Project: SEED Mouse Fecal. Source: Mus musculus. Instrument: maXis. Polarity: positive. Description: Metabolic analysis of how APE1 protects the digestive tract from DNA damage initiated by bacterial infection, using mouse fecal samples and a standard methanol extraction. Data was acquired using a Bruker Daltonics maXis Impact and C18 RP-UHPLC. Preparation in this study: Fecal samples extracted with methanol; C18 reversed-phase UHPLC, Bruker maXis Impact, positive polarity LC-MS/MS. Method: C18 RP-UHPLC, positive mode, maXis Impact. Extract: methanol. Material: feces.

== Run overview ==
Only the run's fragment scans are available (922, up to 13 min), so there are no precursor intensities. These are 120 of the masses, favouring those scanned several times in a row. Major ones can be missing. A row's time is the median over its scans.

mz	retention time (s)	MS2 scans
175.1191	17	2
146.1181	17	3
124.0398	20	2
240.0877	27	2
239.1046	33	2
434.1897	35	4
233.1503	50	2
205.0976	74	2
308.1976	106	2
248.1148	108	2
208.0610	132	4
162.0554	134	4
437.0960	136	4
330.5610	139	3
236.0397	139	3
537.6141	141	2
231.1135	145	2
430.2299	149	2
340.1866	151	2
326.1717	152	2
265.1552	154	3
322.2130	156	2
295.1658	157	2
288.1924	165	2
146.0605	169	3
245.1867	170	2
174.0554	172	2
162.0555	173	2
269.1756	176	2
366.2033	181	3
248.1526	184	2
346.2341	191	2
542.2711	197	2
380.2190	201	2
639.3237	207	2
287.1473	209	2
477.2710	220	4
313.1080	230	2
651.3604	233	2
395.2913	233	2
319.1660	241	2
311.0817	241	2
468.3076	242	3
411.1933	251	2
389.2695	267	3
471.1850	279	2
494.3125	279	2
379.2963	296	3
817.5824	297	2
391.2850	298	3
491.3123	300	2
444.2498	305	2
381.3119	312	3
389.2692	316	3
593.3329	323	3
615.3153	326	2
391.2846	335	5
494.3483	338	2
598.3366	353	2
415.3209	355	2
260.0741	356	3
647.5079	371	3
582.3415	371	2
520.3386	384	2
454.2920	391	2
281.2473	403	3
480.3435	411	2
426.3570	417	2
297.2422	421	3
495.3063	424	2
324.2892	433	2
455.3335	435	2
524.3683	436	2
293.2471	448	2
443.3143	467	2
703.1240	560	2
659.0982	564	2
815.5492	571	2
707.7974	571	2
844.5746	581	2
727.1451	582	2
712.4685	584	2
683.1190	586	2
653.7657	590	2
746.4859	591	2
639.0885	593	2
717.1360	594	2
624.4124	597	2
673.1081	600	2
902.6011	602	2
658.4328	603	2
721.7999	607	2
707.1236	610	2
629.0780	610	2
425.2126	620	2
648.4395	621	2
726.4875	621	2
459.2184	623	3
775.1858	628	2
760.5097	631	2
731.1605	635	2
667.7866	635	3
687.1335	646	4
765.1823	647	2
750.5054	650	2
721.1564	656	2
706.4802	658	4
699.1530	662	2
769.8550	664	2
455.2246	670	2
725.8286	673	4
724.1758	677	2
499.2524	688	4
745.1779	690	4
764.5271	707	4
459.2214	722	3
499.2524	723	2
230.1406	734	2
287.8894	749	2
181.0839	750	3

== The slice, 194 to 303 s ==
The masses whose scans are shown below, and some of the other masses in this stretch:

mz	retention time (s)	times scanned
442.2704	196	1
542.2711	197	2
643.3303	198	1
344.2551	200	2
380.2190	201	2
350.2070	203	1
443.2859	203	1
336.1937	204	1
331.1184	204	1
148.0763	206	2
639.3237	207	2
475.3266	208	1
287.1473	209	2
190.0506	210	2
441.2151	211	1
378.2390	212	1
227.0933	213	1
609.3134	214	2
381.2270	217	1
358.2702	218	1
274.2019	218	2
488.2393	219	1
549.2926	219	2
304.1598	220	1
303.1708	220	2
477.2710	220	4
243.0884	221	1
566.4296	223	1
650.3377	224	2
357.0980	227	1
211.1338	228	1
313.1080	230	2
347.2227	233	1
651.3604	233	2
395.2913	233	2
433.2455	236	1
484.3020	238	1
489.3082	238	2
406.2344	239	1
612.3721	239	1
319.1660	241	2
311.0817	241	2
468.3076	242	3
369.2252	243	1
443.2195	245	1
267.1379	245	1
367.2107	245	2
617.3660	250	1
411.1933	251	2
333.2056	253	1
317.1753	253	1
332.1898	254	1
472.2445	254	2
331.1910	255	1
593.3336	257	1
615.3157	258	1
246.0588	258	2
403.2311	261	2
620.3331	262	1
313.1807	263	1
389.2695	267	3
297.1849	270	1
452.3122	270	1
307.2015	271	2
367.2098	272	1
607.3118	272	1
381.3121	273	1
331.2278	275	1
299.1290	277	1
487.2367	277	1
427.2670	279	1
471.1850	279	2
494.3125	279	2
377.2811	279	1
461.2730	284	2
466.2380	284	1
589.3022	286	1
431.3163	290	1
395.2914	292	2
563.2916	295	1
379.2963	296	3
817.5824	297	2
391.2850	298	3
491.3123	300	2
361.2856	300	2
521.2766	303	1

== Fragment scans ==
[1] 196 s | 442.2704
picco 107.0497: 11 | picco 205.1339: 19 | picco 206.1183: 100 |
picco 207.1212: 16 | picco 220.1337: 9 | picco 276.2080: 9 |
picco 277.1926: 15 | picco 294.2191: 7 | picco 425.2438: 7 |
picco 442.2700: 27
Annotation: C25H36N3O4+; most likely C25H35N3O4 as [M+H]+. No structure assigned. (p = 0.87). Likely class: Phenols.
Structure candidates for C25H35N3O4 [M+H]+, most likely first: NCCCCN(CCCNC(=O)CCc1ccc(O)cc1)C(=O)CCc1ccc(O)cc1 (in silico) 0.11; O=C(CCc1ccc(O)cc1)NCCCCNCCCNC(=O)CCc1ccc(O)cc1 (in silico) 0.05; not listed 0.84
Peaks: 107.0497: C7H7O+; 205.1339: C12H17N2O+; 206.1183: C12H16NO2+; 220.1337: C13H18NO2+; 276.2080: C16H26N3O+ loss of C9H10O3; 277.1926: C16H25N2O2+ loss of C9H11NO2; 294.2191: C16H28N3O2+ loss of C9H8O2; 425.2438: C25H33N2O4+ loss of NH3; 442.2700: precursor

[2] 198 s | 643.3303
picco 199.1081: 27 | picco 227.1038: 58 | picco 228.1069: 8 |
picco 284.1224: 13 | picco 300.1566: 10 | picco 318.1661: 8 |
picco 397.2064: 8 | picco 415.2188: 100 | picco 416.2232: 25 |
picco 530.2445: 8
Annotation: Candidate ion formulas, none certain: C27H51N2O15+ 0.09. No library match.

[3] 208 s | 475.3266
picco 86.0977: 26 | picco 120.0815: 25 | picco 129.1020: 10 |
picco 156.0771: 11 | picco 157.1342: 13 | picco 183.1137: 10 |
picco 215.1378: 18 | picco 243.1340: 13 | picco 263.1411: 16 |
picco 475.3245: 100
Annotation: Fragments with one fitting formula: 120.0815 C8H10N+, 86.0977 C5H12N+. Often a marker: 120.0815 (phenylalanine immonium), 86.0977 (leucine or isoleucine immonium); isomers are possible. Formula: undetermined. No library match.

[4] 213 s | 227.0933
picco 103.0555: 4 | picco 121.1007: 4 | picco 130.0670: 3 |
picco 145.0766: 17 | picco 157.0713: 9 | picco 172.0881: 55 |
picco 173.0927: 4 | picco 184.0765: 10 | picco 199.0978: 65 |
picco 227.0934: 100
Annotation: C12H11N4O+; most likely C12H10N4O as [M+H]+. No structure assigned. (p = 0.93).
Peaks: 103.0555: C8H7+ loss of C4H4N4O; 145.0766: C9H9N2+ loss of C3H2N2O; 172.0881: C10H10N3+ loss of C2HNO; 199.0978: C11H11N4+ loss of CO; 227.0934: precursor

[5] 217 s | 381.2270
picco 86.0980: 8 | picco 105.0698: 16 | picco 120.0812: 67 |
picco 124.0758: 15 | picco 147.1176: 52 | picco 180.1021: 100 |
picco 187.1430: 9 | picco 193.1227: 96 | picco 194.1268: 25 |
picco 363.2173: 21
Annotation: Precursor loses H2O to 363.2173. Fragments with one fitting formula: 147.1176 C11H15+, 120.0812 C8H10N+, 86.0980 C5H12N+. Often a marker: 120.0812 (phenylalanine immonium); isomers are possible. Formula: undetermined. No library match.

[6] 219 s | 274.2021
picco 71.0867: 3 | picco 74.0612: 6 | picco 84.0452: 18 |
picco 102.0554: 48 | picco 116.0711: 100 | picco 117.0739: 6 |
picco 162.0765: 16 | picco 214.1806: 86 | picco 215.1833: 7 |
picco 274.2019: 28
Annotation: C14H28NO4+; most likely C14H27NO4 as [M+H]+. No structure assigned. (p = 0.99).
Structure candidates for C14H27NO4 [M+H]+, most likely first: 3-[2-carboxyethyl(octyl)amino]propanoic acid, CCCCCCCCN(CCC(=O)O)CCC(=O)O 0.36; 3-[2-carboxyethyl(2-ethylhexyl)amino]propanoic acid, CCCCC(CC)CN(CCC(=O)O)CCC(=O)O 0.18; not listed 0.46
Peaks: 74.0612: C3H8NO+; 84.0452: C4H6NO+ loss of C10H22O3; 102.0554: C4H8NO2+ loss of C10H20O2; 116.0711: C5H10NO2+ loss of C9H18O2; 162.0765: C6H12NO4+ loss of C8H16; 214.1806: C12H24NO2+ loss of C2H4O2; 274.2019: precursor

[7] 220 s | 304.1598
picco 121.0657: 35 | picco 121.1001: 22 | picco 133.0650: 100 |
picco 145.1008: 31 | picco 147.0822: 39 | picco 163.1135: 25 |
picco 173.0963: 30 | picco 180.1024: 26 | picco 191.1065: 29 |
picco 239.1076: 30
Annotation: Formula: undetermined. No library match.

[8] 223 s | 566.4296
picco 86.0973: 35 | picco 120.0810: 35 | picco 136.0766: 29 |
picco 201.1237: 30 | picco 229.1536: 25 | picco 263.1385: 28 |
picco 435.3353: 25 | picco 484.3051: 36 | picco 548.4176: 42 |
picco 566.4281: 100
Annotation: Precursor loses H2O to 548.4176. Fragments with one fitting formula: 86.0973 C5H12N+. Often a marker: 86.0973 (leucine or isoleucine immonium); isomers are possible. Formula: undetermined. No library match.

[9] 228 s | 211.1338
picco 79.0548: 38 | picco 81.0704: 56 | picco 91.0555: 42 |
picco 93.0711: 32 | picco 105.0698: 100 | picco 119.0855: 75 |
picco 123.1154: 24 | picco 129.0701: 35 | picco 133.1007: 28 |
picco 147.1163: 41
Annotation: Best ion formula, uncertain: C12H19O3+. A better scan would help confirm this. (p = 0.85).
Peaks: 79.0548: C6H7+ loss of C6H12O3; 81.0704: C6H9+ loss of C6H10O3; 91.0555: C7H7+ loss of C5H12O3; 93.0711: C7H9+ loss of C5H10O3; 105.0698: C8H9+ loss of C4H10O3; 119.0855: C9H11+ loss of C3H8O3; 129.0701: C10H9+; 133.1007: C10H13+ loss of C2H6O3; 147.1163: C11H15+ loss of CH2O2 + H2O

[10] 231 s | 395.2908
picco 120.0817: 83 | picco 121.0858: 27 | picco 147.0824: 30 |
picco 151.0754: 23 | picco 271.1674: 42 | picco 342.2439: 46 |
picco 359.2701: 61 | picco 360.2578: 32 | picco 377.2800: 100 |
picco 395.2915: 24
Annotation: C22H39N2O4+; most likely C22H38N2O4 as [M+H]+. No structure assigned. (p = 0.83).
Structure candidates for C22H38N2O4 [M+H]+, most likely first: CCCCCC(O)C=CC1C(O)CC(=O)C1CC=CCC(=O)NCCCCN (in silico) 0.10; not listed 0.90
Peaks: 120.0817: C8H10N+; 147.0824: C10H11O+; 151.0754: C9H11O2+; 271.1674: C13H23N2O4+ loss of C9H16; 342.2439: C22H32NO2+ loss of 2 H2O + NH3; 359.2701: C22H35N2O2+ loss of 2 H2O; 377.2800: C22H37N2O3+ loss of H2O; 395.2915: precursor

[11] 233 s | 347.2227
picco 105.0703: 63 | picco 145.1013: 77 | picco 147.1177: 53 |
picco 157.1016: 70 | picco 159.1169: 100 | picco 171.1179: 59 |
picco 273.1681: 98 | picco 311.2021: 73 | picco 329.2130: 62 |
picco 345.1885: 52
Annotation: The ion is C21H31O4+. (p = 0.98).
Structure candidates, most likely first: CC12CCC(O)CC1=CCC1C2CCC2(C)C1CC1OC12C(=O)CO as [M+H]+ 0.30; 11beta,17alpha,21-Trihydroxypregnenolone, CC12CCC(O)CC1=CCC1C2C(O)CC2(C)C1CCC2(O)C(=O)CO as [M+H-H2O]+ 0.05; CC1OC(=O)C23CCC4C(CC=C5CC(O)CCC54C)C2(O)CCC13 as [M+H]+ 0.04; not listed 0.61
Peaks: 105.0703: C8H9+; 145.1013: C11H13+; 147.1177: C11H15+; 157.1016: C12H13+ loss of C9H18O4; 159.1169: C12H15+ loss of C9H16O4; 171.1179: C13H15+ loss of C8H16O4; 311.2021: C21H27O2+ loss of 2 H2O; 329.2130: C21H29O3+ loss of H2O

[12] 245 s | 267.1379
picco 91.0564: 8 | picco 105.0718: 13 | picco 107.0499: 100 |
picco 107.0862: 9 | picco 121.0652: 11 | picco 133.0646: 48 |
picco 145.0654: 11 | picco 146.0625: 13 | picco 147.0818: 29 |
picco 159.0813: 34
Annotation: The ion is C18H19O2+. (p = 0.96).
Peaks: 107.0499: C7H7O+ loss of C11H12O; 107.0862: C8H11+ loss of C10H8O2; 121.0652: C8H9O+ loss of C10H10O; 133.0646: C9H9O+ loss of C9H10O; 145.0654: C10H9O+ loss of C8H10O; 147.0818: C10H11O+ loss of C8H8O; 159.0813: C11H11O+ loss of C7H8O

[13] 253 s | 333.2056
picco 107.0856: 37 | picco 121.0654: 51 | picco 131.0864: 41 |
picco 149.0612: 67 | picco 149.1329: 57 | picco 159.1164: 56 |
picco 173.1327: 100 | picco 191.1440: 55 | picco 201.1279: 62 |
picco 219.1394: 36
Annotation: C20H29O4+; most likely C20H28O4 as [M+H]+. No structure assigned. (p = 0.82).
Peaks: 107.0856: C8H11+; 121.0654: C8H9O+; 131.0864: C10H11+; 149.0612: C9H9O2+ loss of C11H20O2; 149.1329: C11H17+ loss of C9H12O4; 159.1164: C12H15+ loss of C8H14O4; 173.1327: C13H17+ loss of C7H12O4; 191.1440: C13H19O+ loss of C7H10O3; 201.1279: C14H17O+ loss of C6H12O3; 219.1394: C14H19O2+ loss of C6H10O2

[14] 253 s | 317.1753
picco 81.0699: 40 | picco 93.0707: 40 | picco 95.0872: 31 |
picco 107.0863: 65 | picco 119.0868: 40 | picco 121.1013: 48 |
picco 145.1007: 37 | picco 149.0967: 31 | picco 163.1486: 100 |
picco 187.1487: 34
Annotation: Best ion formula, uncertain: C19H25O4+. (p = 0.58).
Peaks: 81.0699: C6H9+; 93.0707: C7H9+; 95.0872: C7H11+; 107.0863: C8H11+; 119.0868: C9H11+ loss of C10H14O4; 121.1013: C9H13+ loss of C10H12O4; 145.1007: C11H13+ loss of C8H12O4; 149.0967: C10H13O+ loss of C9H12O3; 163.1486: C12H19+ loss of C7H6O4; 187.1487: C14H19+ loss of C5H6O4

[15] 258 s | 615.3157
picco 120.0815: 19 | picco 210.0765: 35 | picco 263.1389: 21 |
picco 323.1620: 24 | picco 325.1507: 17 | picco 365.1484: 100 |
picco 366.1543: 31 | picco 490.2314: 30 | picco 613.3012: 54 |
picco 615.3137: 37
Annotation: C33H44N4NaO6+; most likely C33H44N4O6 as [M+Na]+. No structure assigned. (p = 0.91).
Structure candidates for C33H44N4O6 [M+Na]+, most likely first: Urobilinogen, CCC1=C(C)C(Cc2[nH]c(Cc3[nH]c(CC4NC(=O)C(C)=C4CC)c(C)c3CCC(=O)O)c(CCC(=O)O)c2C)NC1=O 0.50; CCC1=C(C)C(Cc2[nH]c(Cc3[nH]c(CC4NC(=O)C(CC)=C4C)c(C)c3CCC(=O)O)c(CCC(=O)O)c2C)NC1=O 0.07; not listed 0.43
Peaks: 120.0815: C8H10N+; 210.0765: C10H12NO4+; 615.3137: precursor

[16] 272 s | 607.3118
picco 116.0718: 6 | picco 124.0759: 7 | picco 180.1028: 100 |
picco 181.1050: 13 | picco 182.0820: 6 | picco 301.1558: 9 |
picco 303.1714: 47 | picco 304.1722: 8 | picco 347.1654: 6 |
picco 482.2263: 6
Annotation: C33H43N4O7+; most likely C33H42N4O7 as [M+H]+. No structure assigned. (p = 0.85).
Peaks: 116.0718: C5H10NO2+; 124.0759: C7H10NO+; 180.1028: C10H14NO2+; 182.0820: C9H12NO3+; 301.1558: C17H21N2O3+; 303.1714: C17H23N2O3+; 347.1654: C23H23O3+; 482.2263: C26H32N3O6+ loss of C7H11NO

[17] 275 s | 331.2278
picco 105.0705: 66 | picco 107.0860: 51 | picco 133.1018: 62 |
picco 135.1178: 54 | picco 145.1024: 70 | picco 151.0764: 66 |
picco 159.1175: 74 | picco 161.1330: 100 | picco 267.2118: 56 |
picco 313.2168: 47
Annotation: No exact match. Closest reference: 12,15-dihydroxy-7-methyl-8-oxabicyclo[11.3.0]hexadeca-2,10-dien-9-one, CC1CCCC=CC2CC(O)CC2C(O)C=CC(=O)O1 ([M+H-H2O]+ 263.1642), shifted by +68.0626 (+C5H8). Ion formula C21H31O3+. The scaffold is a hypothesis.
Peaks: 105.0705: C8H9+; 107.0860: C8H11+; 133.1018: C10H13+ loss of C11H18O3; 135.1178: C10H15+ loss of C11H16O3; 145.1024: C11H13+ loss of C10H18O3; 151.0764: C9H11O2+ loss of C12H20O; 159.1175: C12H15+ loss of C9H16O3; 161.1330: C12H17+ loss of C9H14O3; 267.2118: C20H27+ loss of CH2O2 + H2O; 313.2168: C21H29O2+ loss of H2O

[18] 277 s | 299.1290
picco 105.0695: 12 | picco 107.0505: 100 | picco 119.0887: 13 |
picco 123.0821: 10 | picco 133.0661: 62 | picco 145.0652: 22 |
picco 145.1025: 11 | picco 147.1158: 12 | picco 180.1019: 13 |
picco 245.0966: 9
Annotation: [M+H]+ of C18H18O4; probably Enterolactone, O=C1OCC(Cc2cccc(O)c2)C1Cc1cccc(O)c1 or a near isomer. (p = 0.76).
Peaks: 105.0695: C8H9+ loss of C10H10O4; 107.0505: C7H7O+ loss of C11H12O3; 123.0821: C8H11O+ loss of C10H8O3; 133.0661: C9H9O+ loss of C9H10O3; 145.0652: C10H9O+ loss of C8H10O3; 145.1025: C11H13+ loss of C7H6O4; 147.1158: C11H15+ loss of C7H4O4; 245.0966: C18H13O+ loss of 3 H2O

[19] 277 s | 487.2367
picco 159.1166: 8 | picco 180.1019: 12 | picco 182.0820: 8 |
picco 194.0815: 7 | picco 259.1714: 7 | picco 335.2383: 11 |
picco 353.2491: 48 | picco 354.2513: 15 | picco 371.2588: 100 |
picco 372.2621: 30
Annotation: Best ion formula, uncertain: C24H39O8S+. (p = 0.81).
Structure candidates for C24H38O8S [M+H]+, most likely first: CC(CCC(=O)O)C1CCC2C3C(OS(=O)(=O)O)CC4CC(=O)CCC4(C)C3CC(O)C12C 0.34; CC(CCC(=O)O)C1CCC2C3C(O)C=C4CC(OS(=O)(=O)O)CCC4(C)C3CC(O)C12C (in silico) 0.03; not listed 0.63
Peaks: 159.1166: C12H15+; 335.2383: C21H35OS+ loss of C3H4O7; 353.2491: C21H37O2S+ loss of C3H2O6; 371.2588: C21H39O3S+ loss of C3O5

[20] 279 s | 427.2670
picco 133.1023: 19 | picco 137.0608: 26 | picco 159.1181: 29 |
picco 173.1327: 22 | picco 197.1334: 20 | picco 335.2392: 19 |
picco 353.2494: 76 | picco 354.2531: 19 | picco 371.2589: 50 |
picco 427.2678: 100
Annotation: Fragments with one fitting formula: 159.1181 C12H15+, 133.1023 C10H13+. Formula: undetermined. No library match.

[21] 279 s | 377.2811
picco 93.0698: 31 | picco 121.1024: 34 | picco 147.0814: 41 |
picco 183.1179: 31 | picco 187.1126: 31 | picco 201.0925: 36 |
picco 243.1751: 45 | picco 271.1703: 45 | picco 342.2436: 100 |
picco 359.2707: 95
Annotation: C22H37N2O3+; most likely C22H36N2O3 as [M+H]+. No structure assigned. (p = 0.71).
Peaks: 93.0698: C7H9+; 121.1024: C9H13+; 147.0814: C10H11O+; 183.1179: C14H15+; 187.1126: C13H15O+ loss of C9H22N2O2; 201.0925: C13H13O2+; 243.1751: C17H23O+ loss of C5H14N2O2; 342.2436: C22H32NO2+ loss of H2O + NH3; 359.2707: C22H35N2O2+ loss of H2O

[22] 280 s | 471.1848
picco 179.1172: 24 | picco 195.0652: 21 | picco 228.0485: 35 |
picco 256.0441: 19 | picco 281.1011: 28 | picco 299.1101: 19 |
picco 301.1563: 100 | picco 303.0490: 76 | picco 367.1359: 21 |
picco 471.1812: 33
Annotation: The ion is C20H32NaO11+. A better scan would help confirm this. Some main peaks are unassigned, so the spectrum may be mixed.

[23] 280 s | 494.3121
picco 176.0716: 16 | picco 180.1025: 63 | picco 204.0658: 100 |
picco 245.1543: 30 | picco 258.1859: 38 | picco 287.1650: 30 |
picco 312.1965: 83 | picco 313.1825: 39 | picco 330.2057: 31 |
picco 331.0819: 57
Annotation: C27H44NO7+; most likely C27H43NO7 as [M+H]+. No structure assigned. A better scan would help confirm this. (p = 0.81).
Peaks: 176.0716: C10H10NO2+; 180.1025: C10H14NO2+; 204.0658: C11H10NO3+; 245.1543: C16H21O2+; 258.1859: C17H24NO+; 287.1650: C18H23O3+; 330.2057: C20H28NO3+ loss of C7H16O4

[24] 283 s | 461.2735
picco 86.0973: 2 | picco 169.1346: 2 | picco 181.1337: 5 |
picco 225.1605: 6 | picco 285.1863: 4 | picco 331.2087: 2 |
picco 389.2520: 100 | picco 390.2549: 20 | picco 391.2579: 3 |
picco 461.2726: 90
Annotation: C21H42NaO9+; most likely C21H42O9 as [M+Na]+. No structure assigned. A better scan would help confirm this. (p = 0.91).
Structure candidates for C21H42O9 [M+Na]+, most likely first: CCCCCCOCCOCCOCCOCCOCCOCCOCCC(=O)O 0.35; CC(O)COC(C)COC(C)COC(C)COC(C)COC(C)COCCC(=O)O 0.15; not listed 0.50

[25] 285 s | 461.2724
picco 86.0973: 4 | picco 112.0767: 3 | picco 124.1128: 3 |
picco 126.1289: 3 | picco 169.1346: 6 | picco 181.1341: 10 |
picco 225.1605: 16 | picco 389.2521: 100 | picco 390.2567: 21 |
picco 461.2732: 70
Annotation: C21H42NaO9+; most likely C21H42O9 as [M+Na]+. No structure assigned. A better scan would help confirm this. (p = 0.91).
Structure candidates for C21H42O9 [M+Na]+, most likely first: CCCCCCOCCOCCOCCOCCOCCOCCOCCC(=O)O 0.35; CC(O)COC(C)COC(C)COC(C)COC(C)COC(C)COCCC(=O)O 0.15; not listed 0.50

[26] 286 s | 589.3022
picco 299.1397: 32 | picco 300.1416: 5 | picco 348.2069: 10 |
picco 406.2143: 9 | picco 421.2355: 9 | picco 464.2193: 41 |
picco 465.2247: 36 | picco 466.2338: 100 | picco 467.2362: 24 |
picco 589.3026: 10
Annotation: C33H41N4O6+; most likely C33H40N4O6 as [M+H]+. No structure assigned. (p = 0.86). Likely class: Tetrapyrroles and derivatives.
Structure candidates for C33H40N4O6 [M+H]+, most likely first: CC=C1C(=CC2=NC(=Cc3[nH]c(CC4NC(=O)C(CC)=C4C)c(C)c3CCC(=O)O)C(CCC(=O)O)=C2C)NC(=O)C1C (in silico) 0.13; not listed 0.87
Peaks: 299.1397: C17H19N2O3+; 348.2069: C22H26N3O+; 465.2247: C28H33O6+ loss of C5H8N4; 466.2338: C26H32N3O5+ loss of C7H9NO; 589.3026: precursor

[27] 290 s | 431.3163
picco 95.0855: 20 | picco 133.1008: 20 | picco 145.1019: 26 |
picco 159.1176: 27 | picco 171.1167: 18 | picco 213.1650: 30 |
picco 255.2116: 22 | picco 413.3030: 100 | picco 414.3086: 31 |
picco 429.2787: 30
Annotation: [M+H-2H2O]+ of C27H46O6; probably CC(CCCC(CO)C(=O)O)C1CCC2C3C(O)CC4CC(O)CCC4(C)C3CC(O)C12C or a near isomer. (p = 0.89).
Structure candidates for C27H46O6 [M+H-2H2O]+, most likely first: CC(CCCC(CO)C(=O)O)C1CCC2C3C(O)CC4CC(O)CCC4(C)C3CC(O)C12C 0.31; CC(CCC(O)C(C)C(=O)O)C1CCC2C3C(O)CC4CC(O)CCC4(C)C3CC(O)C12C 0.07; CC(CC(O)CC(C)C1CCC2C3C(O)CC4CC(O)CCC4(C)C3CC(O)C12C)C(=O)O 0.04; not listed 0.58
Peaks: 95.0855: C7H11+; 133.1008: C10H13+; 145.1019: C11H13+; 159.1176: C12H15+; 171.1167: C13H15+; 213.1650: C16H21+; 255.2116: C19H27+ loss of C8H16O4; 413.3030: C27H41O3+ loss of H2O

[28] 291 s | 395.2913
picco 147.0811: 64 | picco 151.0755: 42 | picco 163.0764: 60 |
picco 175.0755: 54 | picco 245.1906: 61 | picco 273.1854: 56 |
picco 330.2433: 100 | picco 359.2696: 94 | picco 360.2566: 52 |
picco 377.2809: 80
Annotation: C22H39N2O4+; most likely C22H38N2O4 as [M+H]+. No structure assigned. A better scan would help confirm this. (p = 0.75).
Peaks: 147.0811: C10H11O+; 151.0755: C9H11O2+; 163.0764: C10H11O2+; 175.0755: C11H11O2+; 245.1906: C17H25O+ loss of C5H14N2O3; 330.2433: C21H32NO2+; 359.2696: C22H35N2O2+ loss of 2 H2O; 360.2566: C22H34NO3+ loss of H2O + NH3; 377.2809: C22H37N2O3+ loss of H2O

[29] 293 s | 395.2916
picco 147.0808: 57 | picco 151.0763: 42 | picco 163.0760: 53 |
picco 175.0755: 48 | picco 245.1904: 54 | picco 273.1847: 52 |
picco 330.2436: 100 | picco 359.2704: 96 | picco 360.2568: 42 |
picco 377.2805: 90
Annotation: C22H39N2O4+; most likely C22H38N2O4 as [M+H]+. No structure assigned. (p = 0.76).
Peaks: 147.0808: C10H11O+; 151.0763: C9H11O2+; 163.0760: C10H11O2+; 175.0755: C11H11O2+; 245.1904: C17H25O+ loss of C5H14N2O3; 330.2436: C21H32NO2+; 359.2704: C22H35N2O2+ loss of 2 H2O; 360.2568: C22H34NO3+ loss of H2O + NH3; 377.2805: C22H37N2O3+ loss of H2O

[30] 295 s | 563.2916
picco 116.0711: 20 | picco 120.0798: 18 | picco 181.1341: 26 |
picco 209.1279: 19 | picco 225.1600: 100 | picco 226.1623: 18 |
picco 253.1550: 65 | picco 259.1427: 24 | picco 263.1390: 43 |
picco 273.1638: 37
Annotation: Best ion formula, uncertain: C28H43N4O6S+. (p = 0.53).
Peaks: 116.0711: C5H10NO2+; 120.0798: C8H10N+; 181.1341: C10H17N2O+; 209.1279: C11H17N2O2+; 225.1600: C12H21N2O2+; 253.1550: C13H21N2O3+; 263.1390: C14H19N2O3+

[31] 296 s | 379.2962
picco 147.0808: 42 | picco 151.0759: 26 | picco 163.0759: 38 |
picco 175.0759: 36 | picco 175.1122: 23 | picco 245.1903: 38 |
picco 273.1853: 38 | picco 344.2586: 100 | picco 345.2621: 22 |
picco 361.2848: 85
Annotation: C22H39N2O3+; most likely C22H38N2O3 as [M+H]+. No structure assigned. (p = 0.77).
Peaks: 147.0808: C10H11O+; 151.0759: C9H11O2+; 163.0759: C10H11O2+; 175.0759: C11H11O2+; 175.1122: C12H15O+; 245.1903: C17H25O+ loss of C5H14N2O2; 344.2586: C22H34NO2+ loss of H2O + NH3; 361.2848: C22H37N2O2+ loss of H2O

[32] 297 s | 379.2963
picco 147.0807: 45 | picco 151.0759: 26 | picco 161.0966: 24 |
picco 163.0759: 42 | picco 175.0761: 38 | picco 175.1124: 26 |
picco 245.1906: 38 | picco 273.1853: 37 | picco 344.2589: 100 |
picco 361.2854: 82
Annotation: Best ion formula, uncertain: C22H39N2O3+. (p = 0.54).
Peaks: 147.0807: C10H11O+; 151.0759: C9H11O2+; 161.0966: C11H13O+; 163.0759: C10H11O2+; 175.0761: C11H11O2+; 175.1124: C12H15O+; 245.1906: C17H25O+ loss of C5H14N2O2; 344.2589: C22H34NO2+ loss of H2O + NH3; 361.2854: C22H37N2O2+ loss of H2O

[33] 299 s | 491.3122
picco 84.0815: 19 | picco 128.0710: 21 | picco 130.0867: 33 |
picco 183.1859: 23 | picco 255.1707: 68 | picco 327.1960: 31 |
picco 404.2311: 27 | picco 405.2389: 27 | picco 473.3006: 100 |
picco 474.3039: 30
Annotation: Best ion formula, uncertain: C27H43N2O6+. A better scan would help confirm this. (p = 0.72).
Peaks: 84.0815: C5H10N+; 128.0710: C6H10NO2+; 130.0867: C6H12NO2+; 183.1859: C11H23N2+; 255.1707: C13H23N2O3+; 327.1960: C21H27O3+ loss of C6H16N2O3; 405.2389: C22H33N2O5+ loss of C5H10O; 473.3006: C27H41N2O5+ loss of H2O

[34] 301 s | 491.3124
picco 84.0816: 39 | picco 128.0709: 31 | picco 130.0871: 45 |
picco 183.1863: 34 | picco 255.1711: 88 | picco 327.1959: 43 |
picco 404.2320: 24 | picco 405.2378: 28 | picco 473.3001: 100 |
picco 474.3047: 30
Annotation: Best ion formula, uncertain: C27H43N2O6+. A better scan would help confirm this. (p = 0.74).
Peaks: 84.0816: C5H10N+; 128.0709: C6H10NO2+; 130.0871: C6H12NO2+; 183.1863: C11H23N2+; 255.1711: C13H23N2O3+; 327.1959: C21H27O3+ loss of C6H16N2O3; 405.2378: C22H33N2O5+ loss of C5H10O; 473.3001: C27H41N2O5+ loss of H2O

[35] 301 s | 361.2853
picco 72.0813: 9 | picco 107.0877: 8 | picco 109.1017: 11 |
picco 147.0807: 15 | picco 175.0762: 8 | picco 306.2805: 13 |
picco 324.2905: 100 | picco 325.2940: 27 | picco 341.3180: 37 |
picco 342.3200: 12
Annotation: Elutes with scan 31, and together they fit one molecule, C22H38N2O3, as [M+H]+ there and [M+H-H2O]+ here. The ion is then C22H37N2O2+.

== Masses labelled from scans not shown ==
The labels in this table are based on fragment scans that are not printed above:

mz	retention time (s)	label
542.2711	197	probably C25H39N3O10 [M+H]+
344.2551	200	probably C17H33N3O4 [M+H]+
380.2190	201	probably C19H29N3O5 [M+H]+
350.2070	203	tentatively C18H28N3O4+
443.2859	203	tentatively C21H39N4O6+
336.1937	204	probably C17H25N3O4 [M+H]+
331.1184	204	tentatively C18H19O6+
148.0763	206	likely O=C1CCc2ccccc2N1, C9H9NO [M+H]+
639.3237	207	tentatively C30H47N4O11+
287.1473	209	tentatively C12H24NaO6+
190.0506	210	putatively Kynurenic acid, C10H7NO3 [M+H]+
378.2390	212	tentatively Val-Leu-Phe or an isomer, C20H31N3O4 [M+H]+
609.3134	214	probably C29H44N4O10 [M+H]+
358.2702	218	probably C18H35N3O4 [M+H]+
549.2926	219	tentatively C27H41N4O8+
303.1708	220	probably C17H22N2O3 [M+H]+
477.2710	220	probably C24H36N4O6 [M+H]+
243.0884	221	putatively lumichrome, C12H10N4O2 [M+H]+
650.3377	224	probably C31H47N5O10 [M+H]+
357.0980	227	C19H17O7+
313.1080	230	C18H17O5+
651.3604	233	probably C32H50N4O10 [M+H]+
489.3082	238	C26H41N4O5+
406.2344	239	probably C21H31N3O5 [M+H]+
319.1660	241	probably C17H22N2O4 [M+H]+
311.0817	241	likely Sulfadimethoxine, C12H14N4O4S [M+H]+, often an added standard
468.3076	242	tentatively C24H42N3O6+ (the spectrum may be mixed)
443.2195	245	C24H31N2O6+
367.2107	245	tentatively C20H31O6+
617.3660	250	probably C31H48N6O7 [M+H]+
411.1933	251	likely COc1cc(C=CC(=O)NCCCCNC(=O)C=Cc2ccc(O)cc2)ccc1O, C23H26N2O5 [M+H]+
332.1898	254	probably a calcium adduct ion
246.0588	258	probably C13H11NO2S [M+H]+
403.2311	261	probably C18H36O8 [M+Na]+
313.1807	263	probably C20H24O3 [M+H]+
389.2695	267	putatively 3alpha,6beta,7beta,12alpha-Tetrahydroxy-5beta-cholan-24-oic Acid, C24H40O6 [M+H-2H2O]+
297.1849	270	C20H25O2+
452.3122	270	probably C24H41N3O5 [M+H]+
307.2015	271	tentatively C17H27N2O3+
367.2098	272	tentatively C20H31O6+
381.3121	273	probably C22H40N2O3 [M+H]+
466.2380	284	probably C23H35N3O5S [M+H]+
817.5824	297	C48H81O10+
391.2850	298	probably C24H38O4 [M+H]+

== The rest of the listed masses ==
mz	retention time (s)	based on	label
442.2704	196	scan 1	probably C25H35N3O4 [M+H]+
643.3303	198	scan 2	unassigned
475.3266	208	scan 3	unassigned
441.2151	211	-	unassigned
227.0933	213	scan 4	probably C12H10N4O [M+H]+
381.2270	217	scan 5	unassigned
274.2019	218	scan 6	probably C14H27NO4 [M+H]+
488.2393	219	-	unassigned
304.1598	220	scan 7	unassigned
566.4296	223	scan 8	unassigned
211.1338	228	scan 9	tentatively C12H19O3+
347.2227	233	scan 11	C21H31O4+
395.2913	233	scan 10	probably C22H38N2O4 [M+H]+
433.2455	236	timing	probably [M+K]+ of the molecule that gives 395.2913 (C22H38N2O4)
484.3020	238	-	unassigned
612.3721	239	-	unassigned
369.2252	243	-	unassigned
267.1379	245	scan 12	C18H19O2+
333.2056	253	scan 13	probably C20H28O4 [M+H]+
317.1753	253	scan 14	tentatively C19H25O4+
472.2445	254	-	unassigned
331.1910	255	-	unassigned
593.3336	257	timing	probably [M+H]+ of the molecule that gives 615.3157 (C33H44N4O6)
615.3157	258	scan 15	probably C33H44N4O6 [M+Na]+
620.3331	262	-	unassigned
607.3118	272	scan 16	probably C33H42N4O7 [M+H]+
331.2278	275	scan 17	C21H31O3+
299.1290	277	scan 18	likely Enterolactone or an isomer, C18H18O4 [M+H]+
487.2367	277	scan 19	tentatively C24H39O8S+
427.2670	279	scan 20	unassigned
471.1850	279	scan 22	probably C20H32NaO11+ (the spectrum may be mixed)
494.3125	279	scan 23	probably C27H43NO7 [M+H]+
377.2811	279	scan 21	probably C22H36N2O3 [M+H]+
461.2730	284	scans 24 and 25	probably C21H42O9 [M+Na]+
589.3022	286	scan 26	probably C33H40N4O6 [M+H]+
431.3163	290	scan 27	likely CC(CCCC(CO)C(=O)O)C1CCC2C3C(O)CC4CC(O)CCC4(C)C3CC(O)C12C or an isomer, C27H46O6 [M+H-2H2O]+
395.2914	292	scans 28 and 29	probably C22H38N2O4 [M+H]+
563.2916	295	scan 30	tentatively C28H43N4O6S+
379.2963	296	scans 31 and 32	probably C22H38N2O3 [M+H]+
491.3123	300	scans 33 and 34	tentatively C27H43N2O6+
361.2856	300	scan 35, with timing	probably [M+H-H2O]+ of the molecule that gives 379.2963 (C22H38N2O3)
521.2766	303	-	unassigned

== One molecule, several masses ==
- At 233 s, 2 masses probably come from one molecule, C22H38N2O4: 395.2913 [M+H]+ and 433.2455 [M+K]+.
- At 258 s, 2 masses probably come from one molecule, C33H44N4O6: 615.3157 [M+Na]+ and 593.3336 [M+H]+.
- At 296 s, 2 masses probably come from one molecule, C22H38N2O3: 379.2963 [M+H]+ and 361.2856 [M+H-H2O]+.